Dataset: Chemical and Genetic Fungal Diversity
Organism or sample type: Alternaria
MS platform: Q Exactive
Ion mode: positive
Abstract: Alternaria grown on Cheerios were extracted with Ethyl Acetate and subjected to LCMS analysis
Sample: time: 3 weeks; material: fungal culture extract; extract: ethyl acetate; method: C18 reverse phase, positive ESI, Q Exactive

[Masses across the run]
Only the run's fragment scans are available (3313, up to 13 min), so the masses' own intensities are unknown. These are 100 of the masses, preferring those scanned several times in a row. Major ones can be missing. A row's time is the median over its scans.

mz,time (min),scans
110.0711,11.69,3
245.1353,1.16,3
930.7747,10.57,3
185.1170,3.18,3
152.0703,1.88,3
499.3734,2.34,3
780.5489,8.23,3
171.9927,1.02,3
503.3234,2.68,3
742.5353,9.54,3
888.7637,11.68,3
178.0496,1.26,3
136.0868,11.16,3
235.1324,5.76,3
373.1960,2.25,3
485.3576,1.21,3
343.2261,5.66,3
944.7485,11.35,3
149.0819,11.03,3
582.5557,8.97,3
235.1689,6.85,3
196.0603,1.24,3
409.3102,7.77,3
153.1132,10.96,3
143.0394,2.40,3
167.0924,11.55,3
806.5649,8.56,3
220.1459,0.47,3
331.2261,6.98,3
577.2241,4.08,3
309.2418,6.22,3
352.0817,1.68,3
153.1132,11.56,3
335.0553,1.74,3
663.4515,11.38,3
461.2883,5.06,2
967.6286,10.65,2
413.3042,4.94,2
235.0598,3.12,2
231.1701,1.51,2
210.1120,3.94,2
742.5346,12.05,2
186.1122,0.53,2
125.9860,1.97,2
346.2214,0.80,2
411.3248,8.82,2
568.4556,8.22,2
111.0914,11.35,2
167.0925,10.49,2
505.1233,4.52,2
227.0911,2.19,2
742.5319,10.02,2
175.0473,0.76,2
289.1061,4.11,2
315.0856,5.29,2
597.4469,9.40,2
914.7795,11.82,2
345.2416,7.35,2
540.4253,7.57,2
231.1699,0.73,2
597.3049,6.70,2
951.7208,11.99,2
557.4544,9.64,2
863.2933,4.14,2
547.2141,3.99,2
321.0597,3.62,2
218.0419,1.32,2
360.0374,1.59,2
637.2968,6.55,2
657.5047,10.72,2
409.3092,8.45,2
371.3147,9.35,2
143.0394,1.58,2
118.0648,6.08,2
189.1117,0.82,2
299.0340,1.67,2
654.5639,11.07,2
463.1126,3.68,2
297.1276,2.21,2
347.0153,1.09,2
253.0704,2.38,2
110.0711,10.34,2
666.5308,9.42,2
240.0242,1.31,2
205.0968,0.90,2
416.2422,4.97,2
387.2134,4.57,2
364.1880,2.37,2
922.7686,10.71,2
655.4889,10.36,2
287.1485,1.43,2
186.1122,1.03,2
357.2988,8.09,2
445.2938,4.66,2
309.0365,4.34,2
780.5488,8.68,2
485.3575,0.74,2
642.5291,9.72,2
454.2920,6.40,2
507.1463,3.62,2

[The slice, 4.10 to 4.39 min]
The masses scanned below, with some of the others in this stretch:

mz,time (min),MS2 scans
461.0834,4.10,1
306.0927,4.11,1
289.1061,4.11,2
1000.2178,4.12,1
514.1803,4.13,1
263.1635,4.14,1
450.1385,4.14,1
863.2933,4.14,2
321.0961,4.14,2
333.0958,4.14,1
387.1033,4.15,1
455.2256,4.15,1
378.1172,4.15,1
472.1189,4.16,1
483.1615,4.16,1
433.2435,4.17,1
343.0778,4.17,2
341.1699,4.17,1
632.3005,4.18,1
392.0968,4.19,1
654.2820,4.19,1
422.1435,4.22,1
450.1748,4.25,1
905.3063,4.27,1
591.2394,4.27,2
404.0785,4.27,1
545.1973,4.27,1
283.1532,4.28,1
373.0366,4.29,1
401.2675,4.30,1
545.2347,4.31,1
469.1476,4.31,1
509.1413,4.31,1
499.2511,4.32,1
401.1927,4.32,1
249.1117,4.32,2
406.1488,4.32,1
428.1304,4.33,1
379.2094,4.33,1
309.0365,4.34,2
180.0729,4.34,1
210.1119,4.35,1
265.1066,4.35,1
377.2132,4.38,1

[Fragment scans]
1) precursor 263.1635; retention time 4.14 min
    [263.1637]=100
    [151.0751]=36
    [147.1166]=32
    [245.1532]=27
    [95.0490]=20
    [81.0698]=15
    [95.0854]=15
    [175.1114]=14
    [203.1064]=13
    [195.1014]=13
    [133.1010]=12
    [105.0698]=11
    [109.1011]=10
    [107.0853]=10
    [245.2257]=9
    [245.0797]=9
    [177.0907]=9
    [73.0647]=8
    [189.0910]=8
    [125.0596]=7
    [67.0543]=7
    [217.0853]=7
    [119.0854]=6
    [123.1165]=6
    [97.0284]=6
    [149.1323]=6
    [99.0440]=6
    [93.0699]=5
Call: The ion is C16H23O3+. Estimated probability 1.00.
Chance of each structure for C16H24O4 [M+H-H2O]+: 0.28 CC1CCCC=CC2CC(O)CC2C(O)C=CC(=O)O1; 0.72 other
Annotated peaks: 67.0543 C5H7+ (C11H16O3 lost); 73.0647 C4H9O+ (C12H14O2 lost); 81.0698 C6H9+ (C10H14O3 lost); 93.0699 C7H9+ (C9H14O3 lost); 95.0490 C6H7O+ (C10H16O2 lost); 95.0854 C7H11+ (C9H12O3 lost); 97.0284 C5H5O2+ (C11H18O lost); 99.0440 C5H7O2+ (C11H16O lost); 105.0698 C8H9+ (C8H14O3 lost); 107.0853 C8H11+ (C8H12O3 lost); 109.1011 C8H13+ (C8H10O3 lost); 119.0854 C9H11+ (C7H12O3 lost); 123.1165 C9H15+ (C7H8O3 lost); 125.0596 C7H9O2+ (C9H14O lost); 133.1010 C10H13+ (C6H10O3 lost); 147.1166 C11H15+ (C5H8O3 lost); 149.1323 C11H17+ (C5H6O3 lost); 151.0751 C9H11O2+ (C7H12O lost); 175.1114 C12H15O+ (C4H8O2 lost); 177.0907 C11H13O2+ (C5H10O lost); 189.0910 C12H13O2+ (C4H10O lost); 195.1014 C11H15O3+ (C5H8 lost); 203.1064 C13H15O2+ (C3H8O lost); 245.1532 C16H21O2+ (H2O lost); 263.1637 precursor

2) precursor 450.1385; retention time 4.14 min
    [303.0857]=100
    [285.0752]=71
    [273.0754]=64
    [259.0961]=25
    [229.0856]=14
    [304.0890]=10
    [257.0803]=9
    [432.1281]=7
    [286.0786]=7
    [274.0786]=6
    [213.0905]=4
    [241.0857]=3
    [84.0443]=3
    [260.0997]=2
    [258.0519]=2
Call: The ion is C21H24NO10+. Estimated probability 1.00.
Annotated peaks: 229.0856 C14H13O3+; 257.0803 C15H13O4+ (C6H11NO6 lost); 259.0961 C15H15O4+ (C6H9NO6 lost); 273.0754 C15H13O5+ (C6H11NO5 lost); 285.0752 C16H13O5+ (C5H11NO5 lost); 303.0857 C16H15O6+ (C5H9NO4 lost); 432.1281 C21H22NO9+ (H2O lost)

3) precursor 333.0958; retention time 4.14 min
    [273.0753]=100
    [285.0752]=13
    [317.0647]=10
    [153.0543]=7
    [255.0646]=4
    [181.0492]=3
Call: Ion formula probably C17H17O7+. Estimated probability 0.51.
Annotated peaks: 153.0543 C8H9O3+ (C9H8O4 lost); 273.0753 C15H13O5+ (C2H4O2 lost); 285.0752 C16H13O5+ (CH4O2 lost); 317.0647 C16H13O7+ (CH4 lost)

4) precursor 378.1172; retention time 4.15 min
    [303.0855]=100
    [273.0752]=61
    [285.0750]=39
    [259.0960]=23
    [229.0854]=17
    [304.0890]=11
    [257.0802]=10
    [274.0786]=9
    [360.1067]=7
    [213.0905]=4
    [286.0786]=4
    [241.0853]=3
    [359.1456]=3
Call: The ion is C18H20NO8+. Estimated probability 1.00.
Annotated peaks: 213.0905 C14H13O2+ (C4H7NO6 lost); 229.0854 C14H13O3+ (C4H7NO5 lost); 257.0802 C15H13O4+ (C3H7NO4 lost); 259.0960 C15H15O4+ (C3H5NO4 lost); 273.0752 C15H13O5+ (C3H7NO3 lost); 285.0750 C16H13O5+ (C2H7NO3 lost); 303.0855 C16H15O6+ (C2H5NO2 lost); 360.1067 C18H18NO7+ (H2O lost)

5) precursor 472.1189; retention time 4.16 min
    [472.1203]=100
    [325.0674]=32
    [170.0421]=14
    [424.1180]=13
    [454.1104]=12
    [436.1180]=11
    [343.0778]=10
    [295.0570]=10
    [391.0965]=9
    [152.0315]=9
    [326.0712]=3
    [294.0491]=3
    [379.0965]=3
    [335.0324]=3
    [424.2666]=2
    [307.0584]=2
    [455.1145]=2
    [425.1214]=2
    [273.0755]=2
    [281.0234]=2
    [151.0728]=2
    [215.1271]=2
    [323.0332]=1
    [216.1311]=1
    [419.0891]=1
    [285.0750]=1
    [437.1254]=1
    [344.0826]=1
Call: Likely formula C21H23NO10 ([M+Na]+, ion C21H23NNaO10+). Estimated probability 0.95.
Annotated peaks: 151.0728 C7H12NaO2+; 152.0315 C5H7NNaO3+; 170.0421 C5H9NNaO4+; 215.1271 C11H19O4+; 273.0755 C15H13O5+ (C6H10NNaO5 lost); 294.0491 C15H11NaO5+•; 295.0570 C15H12NaO5+ (C6H11NO5 lost); 325.0674 C16H14NaO6+ (C5H9NO4 lost); 343.0778 C16H16NaO7+ (C5H7NO3 lost); 454.1104 C21H21NNaO9+ (H2O lost); 472.1203 precursor

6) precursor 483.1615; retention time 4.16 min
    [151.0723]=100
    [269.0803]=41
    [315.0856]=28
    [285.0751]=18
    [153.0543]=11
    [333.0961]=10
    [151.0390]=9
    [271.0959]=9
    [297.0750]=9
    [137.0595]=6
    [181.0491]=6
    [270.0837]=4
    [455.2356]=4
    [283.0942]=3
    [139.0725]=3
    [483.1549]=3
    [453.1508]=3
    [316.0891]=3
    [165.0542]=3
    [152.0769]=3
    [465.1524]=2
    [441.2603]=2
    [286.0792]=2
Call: Ion formula probably C24H28NaO9+. This ion alone may not settle the call. Estimated probability 0.67.
Annotated peaks: 137.0595 C8H9O2+; 151.0390 C8H7O3+; 151.0723 C7H12NaO2+; 153.0543 C8H9O3+; 181.0491 C9H9O4+; 269.0803 C16H13O4+; 271.0959 C16H15O4+; 285.0751 C16H13O5+ (C8H15NaO4 lost); 297.0750 C17H13O5+ (C7H15NaO4 lost); 315.0856 C17H15O6+ (C7H13NaO3 lost); 333.0961 C17H17O7+ (C7H11NaO2 lost)

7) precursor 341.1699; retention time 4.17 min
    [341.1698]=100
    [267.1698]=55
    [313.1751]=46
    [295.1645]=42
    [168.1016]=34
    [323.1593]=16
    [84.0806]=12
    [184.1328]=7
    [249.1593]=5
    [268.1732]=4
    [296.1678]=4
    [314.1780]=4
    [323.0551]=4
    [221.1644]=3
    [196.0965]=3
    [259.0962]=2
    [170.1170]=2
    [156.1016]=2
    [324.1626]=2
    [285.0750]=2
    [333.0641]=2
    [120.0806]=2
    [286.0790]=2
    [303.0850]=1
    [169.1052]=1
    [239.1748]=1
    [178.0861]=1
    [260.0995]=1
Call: Likely formula C16H24N2O6 ([M+H]+, ion C16H25N2O6+). Estimated probability 0.87.
Annotated peaks: 84.0806 C5H10N+; 168.1016 C9H14NO2+ (C7H11NO4 lost); 184.1328 C10H18NO2+ (C6H7NO4 lost); 196.0965 C10H14NO3+ (C6H11NO3 lost); 221.1644 C13H21N2O+ (C3H4O5 lost); 249.1593 C14H21N2O2+ (C2H4O4 lost); 259.0962 C15H15O4+; 267.1698 C14H23N2O3+ (C2H2O3 lost); 295.1645 C15H23N2O4+ (CH2O2 lost); 313.1751 C15H25N2O5+ (CO lost); 323.1593 C16H23N2O5+ (H2O lost); 341.1698 precursor

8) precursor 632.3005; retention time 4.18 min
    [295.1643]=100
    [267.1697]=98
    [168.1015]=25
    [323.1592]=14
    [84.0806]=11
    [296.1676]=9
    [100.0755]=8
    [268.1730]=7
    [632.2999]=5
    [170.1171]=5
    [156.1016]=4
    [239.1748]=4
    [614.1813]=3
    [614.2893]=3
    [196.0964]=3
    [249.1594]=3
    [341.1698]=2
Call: Fragments with one fitting formula: 100.0755 C5H10NO+, 84.0806 C5H10N+. No confident formula. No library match.

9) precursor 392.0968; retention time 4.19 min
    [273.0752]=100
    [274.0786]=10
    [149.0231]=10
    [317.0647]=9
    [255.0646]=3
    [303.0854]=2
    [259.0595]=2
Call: Ion formula probably C18H18NO9+. Estimated probability 0.88.
Annotated peaks: 149.0231 C8H5O3+; 273.0752 C15H13O5+ (C3H5NO4 lost); 317.0647 C16H13O7+ (C2H5NO2 lost)

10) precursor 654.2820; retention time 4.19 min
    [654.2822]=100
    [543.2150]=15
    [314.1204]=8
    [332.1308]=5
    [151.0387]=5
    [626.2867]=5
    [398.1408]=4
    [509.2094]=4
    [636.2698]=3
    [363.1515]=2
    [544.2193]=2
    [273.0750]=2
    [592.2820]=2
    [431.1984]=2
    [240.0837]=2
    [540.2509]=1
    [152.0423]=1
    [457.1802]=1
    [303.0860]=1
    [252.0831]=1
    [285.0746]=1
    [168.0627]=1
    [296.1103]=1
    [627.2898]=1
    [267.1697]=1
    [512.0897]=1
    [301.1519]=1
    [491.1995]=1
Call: Formula C34H40FN3O9 ([M+H]+), rings plus double bonds: 16. No structure assigned.
Annotated peaks: 151.0387 C8H7O3+; 252.0831 C7H14N3O7+; 267.1697 C14H23N2O3+; 273.0750 C15H13O5+; 285.0746 C16H13O5+; 314.1204 C21H15FN2+•; 363.1515 C15H25NO9+•; 398.1408 C25H19FN2O2+•; 509.2094 C31H28FN3O3+•; 592.2820 C33H39FN3O6+ (CH2O3 lost); 626.2867 C33H41FN3O8+ (CO lost); 636.2698 C34H39FN3O8+ (H2O lost); 654.2822 precursor

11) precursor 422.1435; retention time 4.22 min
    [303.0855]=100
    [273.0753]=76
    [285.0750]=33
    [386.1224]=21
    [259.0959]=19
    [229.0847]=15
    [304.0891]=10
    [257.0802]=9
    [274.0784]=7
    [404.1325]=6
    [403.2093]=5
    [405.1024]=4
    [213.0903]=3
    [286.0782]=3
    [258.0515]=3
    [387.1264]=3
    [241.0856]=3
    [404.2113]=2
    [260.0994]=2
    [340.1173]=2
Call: Likely formula C20H23NO9 ([M+H]+, ion C20H24NO9+). Estimated probability 0.96. Likely class: Benzene and substituted derivatives.
Chance of each structure for C20H23NO9 [M+H]+: 0.12 COc1cc(O)c(Oc2cc(C)cc(O)c2C(=O)NC(C(=O)O)C(C)O)c(CO)c1 (in silico); 0.88 other
Annotated peaks: 229.0847 C14H13O3+ (C6H11NO6 lost); 257.0802 C15H13O4+ (C5H11NO5 lost); 259.0959 C15H15O4+ (C5H9NO5 lost); 273.0753 C15H13O5+ (C5H11NO4 lost); 285.0750 C16H13O5+ (C4H11NO4 lost); 303.0855 C16H15O6+ (C4H9NO3 lost); 386.1224 C20H20NO7+ (2 H2O lost); 404.1325 C20H22NO8+ (H2O lost)

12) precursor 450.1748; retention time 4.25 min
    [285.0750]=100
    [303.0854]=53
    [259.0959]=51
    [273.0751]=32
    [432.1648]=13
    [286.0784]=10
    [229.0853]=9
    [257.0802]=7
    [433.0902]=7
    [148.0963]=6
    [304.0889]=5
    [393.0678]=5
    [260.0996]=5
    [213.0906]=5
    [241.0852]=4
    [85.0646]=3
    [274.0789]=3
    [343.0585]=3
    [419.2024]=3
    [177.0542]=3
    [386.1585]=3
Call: Likely formula C22H27NO9 ([M+H]+, ion C22H28NO9+). Estimated probability 0.97.
Annotated peaks: 148.0963 C6H14NO3+; 213.0906 C14H13O2+; 229.0853 C14H13O3+; 241.0852 C15H13O3+; 257.0802 C15H13O4+ (C7H15NO5 lost); 259.0959 C15H15O4+ (C7H13NO5 lost); 273.0751 C15H13O5+ (C7H15NO4 lost); 285.0750 C16H13O5+ (C6H15NO4 lost); 303.0854 C16H15O6+ (C6H13NO3 lost); 432.1648 C22H26NO8+ (H2O lost)

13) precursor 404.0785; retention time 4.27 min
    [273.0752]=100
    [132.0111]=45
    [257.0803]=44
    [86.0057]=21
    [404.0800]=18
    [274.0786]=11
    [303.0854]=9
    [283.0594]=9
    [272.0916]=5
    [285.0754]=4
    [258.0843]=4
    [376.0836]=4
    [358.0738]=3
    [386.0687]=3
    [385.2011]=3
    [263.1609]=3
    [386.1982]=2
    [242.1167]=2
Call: Ranked ion formulas (unconfirmed): C19H18NO7S+ 0.47. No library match.

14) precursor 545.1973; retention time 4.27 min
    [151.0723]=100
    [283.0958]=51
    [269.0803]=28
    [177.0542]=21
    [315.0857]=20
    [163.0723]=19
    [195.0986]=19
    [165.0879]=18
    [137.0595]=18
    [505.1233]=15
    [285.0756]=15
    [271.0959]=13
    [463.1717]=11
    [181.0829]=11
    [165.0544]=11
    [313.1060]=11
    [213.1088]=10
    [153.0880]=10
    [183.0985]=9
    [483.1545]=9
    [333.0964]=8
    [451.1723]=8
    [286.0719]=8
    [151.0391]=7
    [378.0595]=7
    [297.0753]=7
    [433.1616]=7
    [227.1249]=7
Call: Fragments with one fitting formula: 137.0595 C8H9O2+. Ranked ion formulas (unconfirmed): C26H34NaO11+ 0.21. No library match.

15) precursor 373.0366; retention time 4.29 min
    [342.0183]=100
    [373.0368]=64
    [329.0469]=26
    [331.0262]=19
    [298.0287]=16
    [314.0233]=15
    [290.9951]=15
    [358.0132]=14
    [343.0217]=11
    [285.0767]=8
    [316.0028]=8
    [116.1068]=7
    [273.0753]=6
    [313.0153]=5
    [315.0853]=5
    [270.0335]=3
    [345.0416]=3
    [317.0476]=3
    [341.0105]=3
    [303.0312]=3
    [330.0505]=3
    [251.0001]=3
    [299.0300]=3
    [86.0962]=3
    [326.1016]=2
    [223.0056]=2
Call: Neutral losses: C2H2O to 331.0262, CO2 to 329.0469. Ranked ion formulas (unconfirmed): C18H13O7S+ 0.90. The first would be C18H12O7S as [M+H]+. If C18H13O7S+: fragment formulas: 331.0262 C16H11O6S+, 329.0469 C17H13O5S+, 313.0153 C16H9O5S+, 290.9951 C13H7O6S+, 273.0753 C15H13O5+. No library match.

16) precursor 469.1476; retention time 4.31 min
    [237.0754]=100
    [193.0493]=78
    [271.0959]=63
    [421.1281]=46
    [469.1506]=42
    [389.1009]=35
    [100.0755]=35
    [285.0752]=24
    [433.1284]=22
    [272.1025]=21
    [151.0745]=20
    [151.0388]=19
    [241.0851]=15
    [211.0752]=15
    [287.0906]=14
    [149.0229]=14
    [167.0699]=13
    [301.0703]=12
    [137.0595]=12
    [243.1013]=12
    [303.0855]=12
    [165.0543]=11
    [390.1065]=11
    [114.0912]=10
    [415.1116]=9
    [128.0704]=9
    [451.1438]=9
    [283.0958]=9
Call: Ion formula probably C25H25O9+. Estimated probability 0.76.
Annotated peaks: 137.0595 C8H9O2+; 149.0229 C8H5O3+; 151.0388 C8H7O3+; 151.0745 C9H11O2+; 165.0543 C9H9O3+; 167.0699 C9H11O3+; 193.0493 C10H9O4+; 211.0752 C14H11O2+; 237.0754 C12H13O5+; 241.0851 C15H13O3+; 243.1013 C15H15O3+; 271.0959 C16H15O4+ (C9H10O5 lost); 283.0958 C17H15O4+ (C8H10O5 lost); 285.0752 C16H13O5+ (C9H12O4 lost); 287.0906 C16H15O5+ (C9H10O4 lost); 301.0703 C16H13O6+ (C9H12O3 lost); 303.0855 C16H15O6+ (C9H10O3 lost); 389.1009 C23H17O6+; 421.1281 C24H21O7+ (CH4O2 lost); 433.1284 C25H21O7+ (2 H2O lost); 469.1506 precursor

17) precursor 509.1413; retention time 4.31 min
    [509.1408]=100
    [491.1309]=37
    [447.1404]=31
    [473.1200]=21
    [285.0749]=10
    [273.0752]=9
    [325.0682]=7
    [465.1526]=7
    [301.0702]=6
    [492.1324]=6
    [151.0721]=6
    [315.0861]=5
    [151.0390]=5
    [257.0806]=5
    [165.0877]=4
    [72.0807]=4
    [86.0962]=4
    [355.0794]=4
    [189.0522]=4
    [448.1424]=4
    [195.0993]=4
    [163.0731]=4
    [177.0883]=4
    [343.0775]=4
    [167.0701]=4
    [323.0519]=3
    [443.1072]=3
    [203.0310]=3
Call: Neutral losses: H2O to 491.1309, 2 H2O to 473.1200, CO2 to 465.1526. Fragments with one fitting formula: 167.0701 C9H11O3+, 86.0962 C5H12N+, 72.0807 C4H10N+. No confident formula. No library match.

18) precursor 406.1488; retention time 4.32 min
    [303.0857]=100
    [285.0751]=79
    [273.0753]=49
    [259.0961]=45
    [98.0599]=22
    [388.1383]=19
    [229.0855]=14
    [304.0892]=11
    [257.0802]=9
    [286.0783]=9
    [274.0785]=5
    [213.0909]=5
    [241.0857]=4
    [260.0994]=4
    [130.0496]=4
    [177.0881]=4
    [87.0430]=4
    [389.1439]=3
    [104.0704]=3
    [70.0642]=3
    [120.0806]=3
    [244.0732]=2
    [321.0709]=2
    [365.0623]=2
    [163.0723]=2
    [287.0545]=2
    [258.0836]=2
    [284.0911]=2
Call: Likely formula C20H23NO8 ([M+H]+, ion C20H24NO8+). Estimated probability 1.00. Likely class: Benzene and substituted derivatives.
Chance of each structure for C20H23NO8 [M+H]+: 0.18 COc1cc(O)c(Oc2cc(C)cc(O)c2C(=O)NCCCC(=O)O)c(CO)c1 (in silico); 0.82 other
Annotated peaks: 98.0599 C5H8NO+; 130.0496 C5H8NO3+; 213.0909 C14H13O2+ (C6H11NO6 lost); 229.0855 C14H13O3+ (C6H11NO5 lost); 241.0857 C15H13O3+ (C5H11NO5 lost); 257.0802 C15H13O4+ (C5H11NO4 lost); 259.0961 C15H15O4+ (C5H9NO4 lost); 273.0753 C15H13O5+ (C5H11NO3 lost); 285.0751 C16H13O5+ (C4H11NO3 lost); 303.0857 C16H15O6+ (C4H9NO2 lost); 388.1383 C20H22NO7+ (H2O lost)

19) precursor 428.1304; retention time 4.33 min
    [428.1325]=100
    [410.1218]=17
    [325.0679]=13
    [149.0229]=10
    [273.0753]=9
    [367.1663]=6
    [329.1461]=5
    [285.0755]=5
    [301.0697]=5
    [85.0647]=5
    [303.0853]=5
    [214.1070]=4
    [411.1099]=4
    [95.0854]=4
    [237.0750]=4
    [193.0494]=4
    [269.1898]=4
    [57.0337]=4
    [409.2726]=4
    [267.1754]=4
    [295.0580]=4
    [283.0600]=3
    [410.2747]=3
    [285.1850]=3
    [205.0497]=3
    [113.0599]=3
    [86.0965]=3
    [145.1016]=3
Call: Elutes with scan 18, and together they fit one molecule, C20H23NO8, as [M+H]+ there and [M+Na]+ here. The ion is then C20H23NNaO8+.
Annotated peaks: 57.0337 C3H5O+; 85.0647 C5H9O+; 86.0965 C5H12N+; 95.0854 C7H11+; 113.0599 C6H9O2+; 145.1016 C11H13+; 149.0229 C8H5O3+; 193.0494 C10H9O4+; 205.0497 C11H9O4+; 214.1070 C10H16NO4+; 237.0750 C12H13O5+ (C8H10NNaO3 lost); 273.0753 C15H13O5+ (C5H10NNaO3 lost); 283.0600 C16H11O5+; 285.0755 C16H13O5+ (C4H10NNaO3 lost); 295.0580 C15H12NaO5+ (C5H11NO3 lost); 301.0697 C16H13O6+ (C4H10NNaO2 lost); 303.0853 C16H15O6+ (C4H8NNaO2 lost); 325.0679 C16H14NaO6+ (C4H9NO2 lost); 428.1325 precursor

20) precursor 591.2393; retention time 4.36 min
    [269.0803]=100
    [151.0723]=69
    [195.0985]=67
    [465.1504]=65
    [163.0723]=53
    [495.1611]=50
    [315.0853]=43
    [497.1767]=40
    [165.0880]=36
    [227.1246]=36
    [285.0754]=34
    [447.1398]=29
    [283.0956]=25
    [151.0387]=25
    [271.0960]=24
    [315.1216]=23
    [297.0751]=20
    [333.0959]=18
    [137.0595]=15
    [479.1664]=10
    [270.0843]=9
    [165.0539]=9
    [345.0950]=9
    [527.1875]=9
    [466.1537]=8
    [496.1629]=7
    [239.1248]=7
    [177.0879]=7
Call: No confident formula. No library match.

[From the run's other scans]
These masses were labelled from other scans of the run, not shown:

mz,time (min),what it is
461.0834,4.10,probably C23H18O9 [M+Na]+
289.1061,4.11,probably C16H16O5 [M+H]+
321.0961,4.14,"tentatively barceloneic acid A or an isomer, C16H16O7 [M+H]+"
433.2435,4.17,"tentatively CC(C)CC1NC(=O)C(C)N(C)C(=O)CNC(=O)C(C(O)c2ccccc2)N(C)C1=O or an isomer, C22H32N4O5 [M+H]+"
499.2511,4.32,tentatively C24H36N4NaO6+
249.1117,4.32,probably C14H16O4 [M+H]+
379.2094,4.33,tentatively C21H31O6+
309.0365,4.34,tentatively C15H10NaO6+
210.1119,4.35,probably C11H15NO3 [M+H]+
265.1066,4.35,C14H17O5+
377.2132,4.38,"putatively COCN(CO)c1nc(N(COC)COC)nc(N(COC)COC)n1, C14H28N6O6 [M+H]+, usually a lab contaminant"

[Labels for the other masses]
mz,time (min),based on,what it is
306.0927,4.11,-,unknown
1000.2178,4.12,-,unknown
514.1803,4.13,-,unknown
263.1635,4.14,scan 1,C16H23O3+
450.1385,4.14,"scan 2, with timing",probably [M+H]+ of the molecule that gives 472.1189 (C21H23NO10)
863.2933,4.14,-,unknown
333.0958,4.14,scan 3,tentatively C17H17O7+
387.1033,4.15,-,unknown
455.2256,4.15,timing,probably [M+Na]+ of the molecule that gives 433.2435 (C22H32N4O5)
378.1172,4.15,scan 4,C18H20NO8+
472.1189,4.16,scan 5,probably C21H23NO10 [M+Na]+
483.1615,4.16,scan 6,tentatively C24H28NaO9+
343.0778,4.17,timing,probably [M+Na]+ of the molecule that gives 321.0961 (tentatively barceloneic acid A or an isomer)
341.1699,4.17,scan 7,probably C16H24N2O6 [M+H]+
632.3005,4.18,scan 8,unknown
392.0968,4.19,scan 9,tentatively C18H18NO9+
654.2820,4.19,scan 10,probably C34H40FN3O9 [M+H]+
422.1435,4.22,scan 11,probably C20H23NO9 [M+H]+
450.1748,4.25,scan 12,probably C22H27NO9 [M+H]+
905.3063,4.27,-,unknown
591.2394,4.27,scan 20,unknown
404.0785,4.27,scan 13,unknown
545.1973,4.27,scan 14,unknown
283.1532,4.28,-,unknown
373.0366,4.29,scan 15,unknown
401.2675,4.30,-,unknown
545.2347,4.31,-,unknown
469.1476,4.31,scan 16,tentatively C25H25O9+
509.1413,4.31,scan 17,unknown
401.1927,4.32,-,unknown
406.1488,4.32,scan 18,probably C20H23NO8 [M+H]+
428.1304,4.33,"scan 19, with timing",probably [M+Na]+ of the molecule that gives 406.1488 (C20H23NO8)
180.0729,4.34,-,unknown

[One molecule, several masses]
- At 4.14 min, 2 masses probably come from one molecule, tentatively barceloneic acid A or an isomer (C16H16O7): 321.0961 [M+H]+ and 343.0778 [M+Na]+.
- At 4.16 min, 2 masses probably come from one molecule, C21H23NO10: 472.1189 [M+Na]+ and 450.1385 [M+H]+.
- At 4.17 min, 2 masses probably come from one molecule, tentatively CC(C)CC1NC(=O)C(C)N(C)C(=O)CNC(=O)C(C(O)c2ccccc2)N(C)C1=O or an isomer (C22H32N4O5): 433.2435 [M+H]+ and 455.2256 [M+Na]+.
- At 4.32 min, 2 masses probably come from one molecule, C20H23NO8: 406.1488 [M+H]+ and 428.1304 [M+Na]+.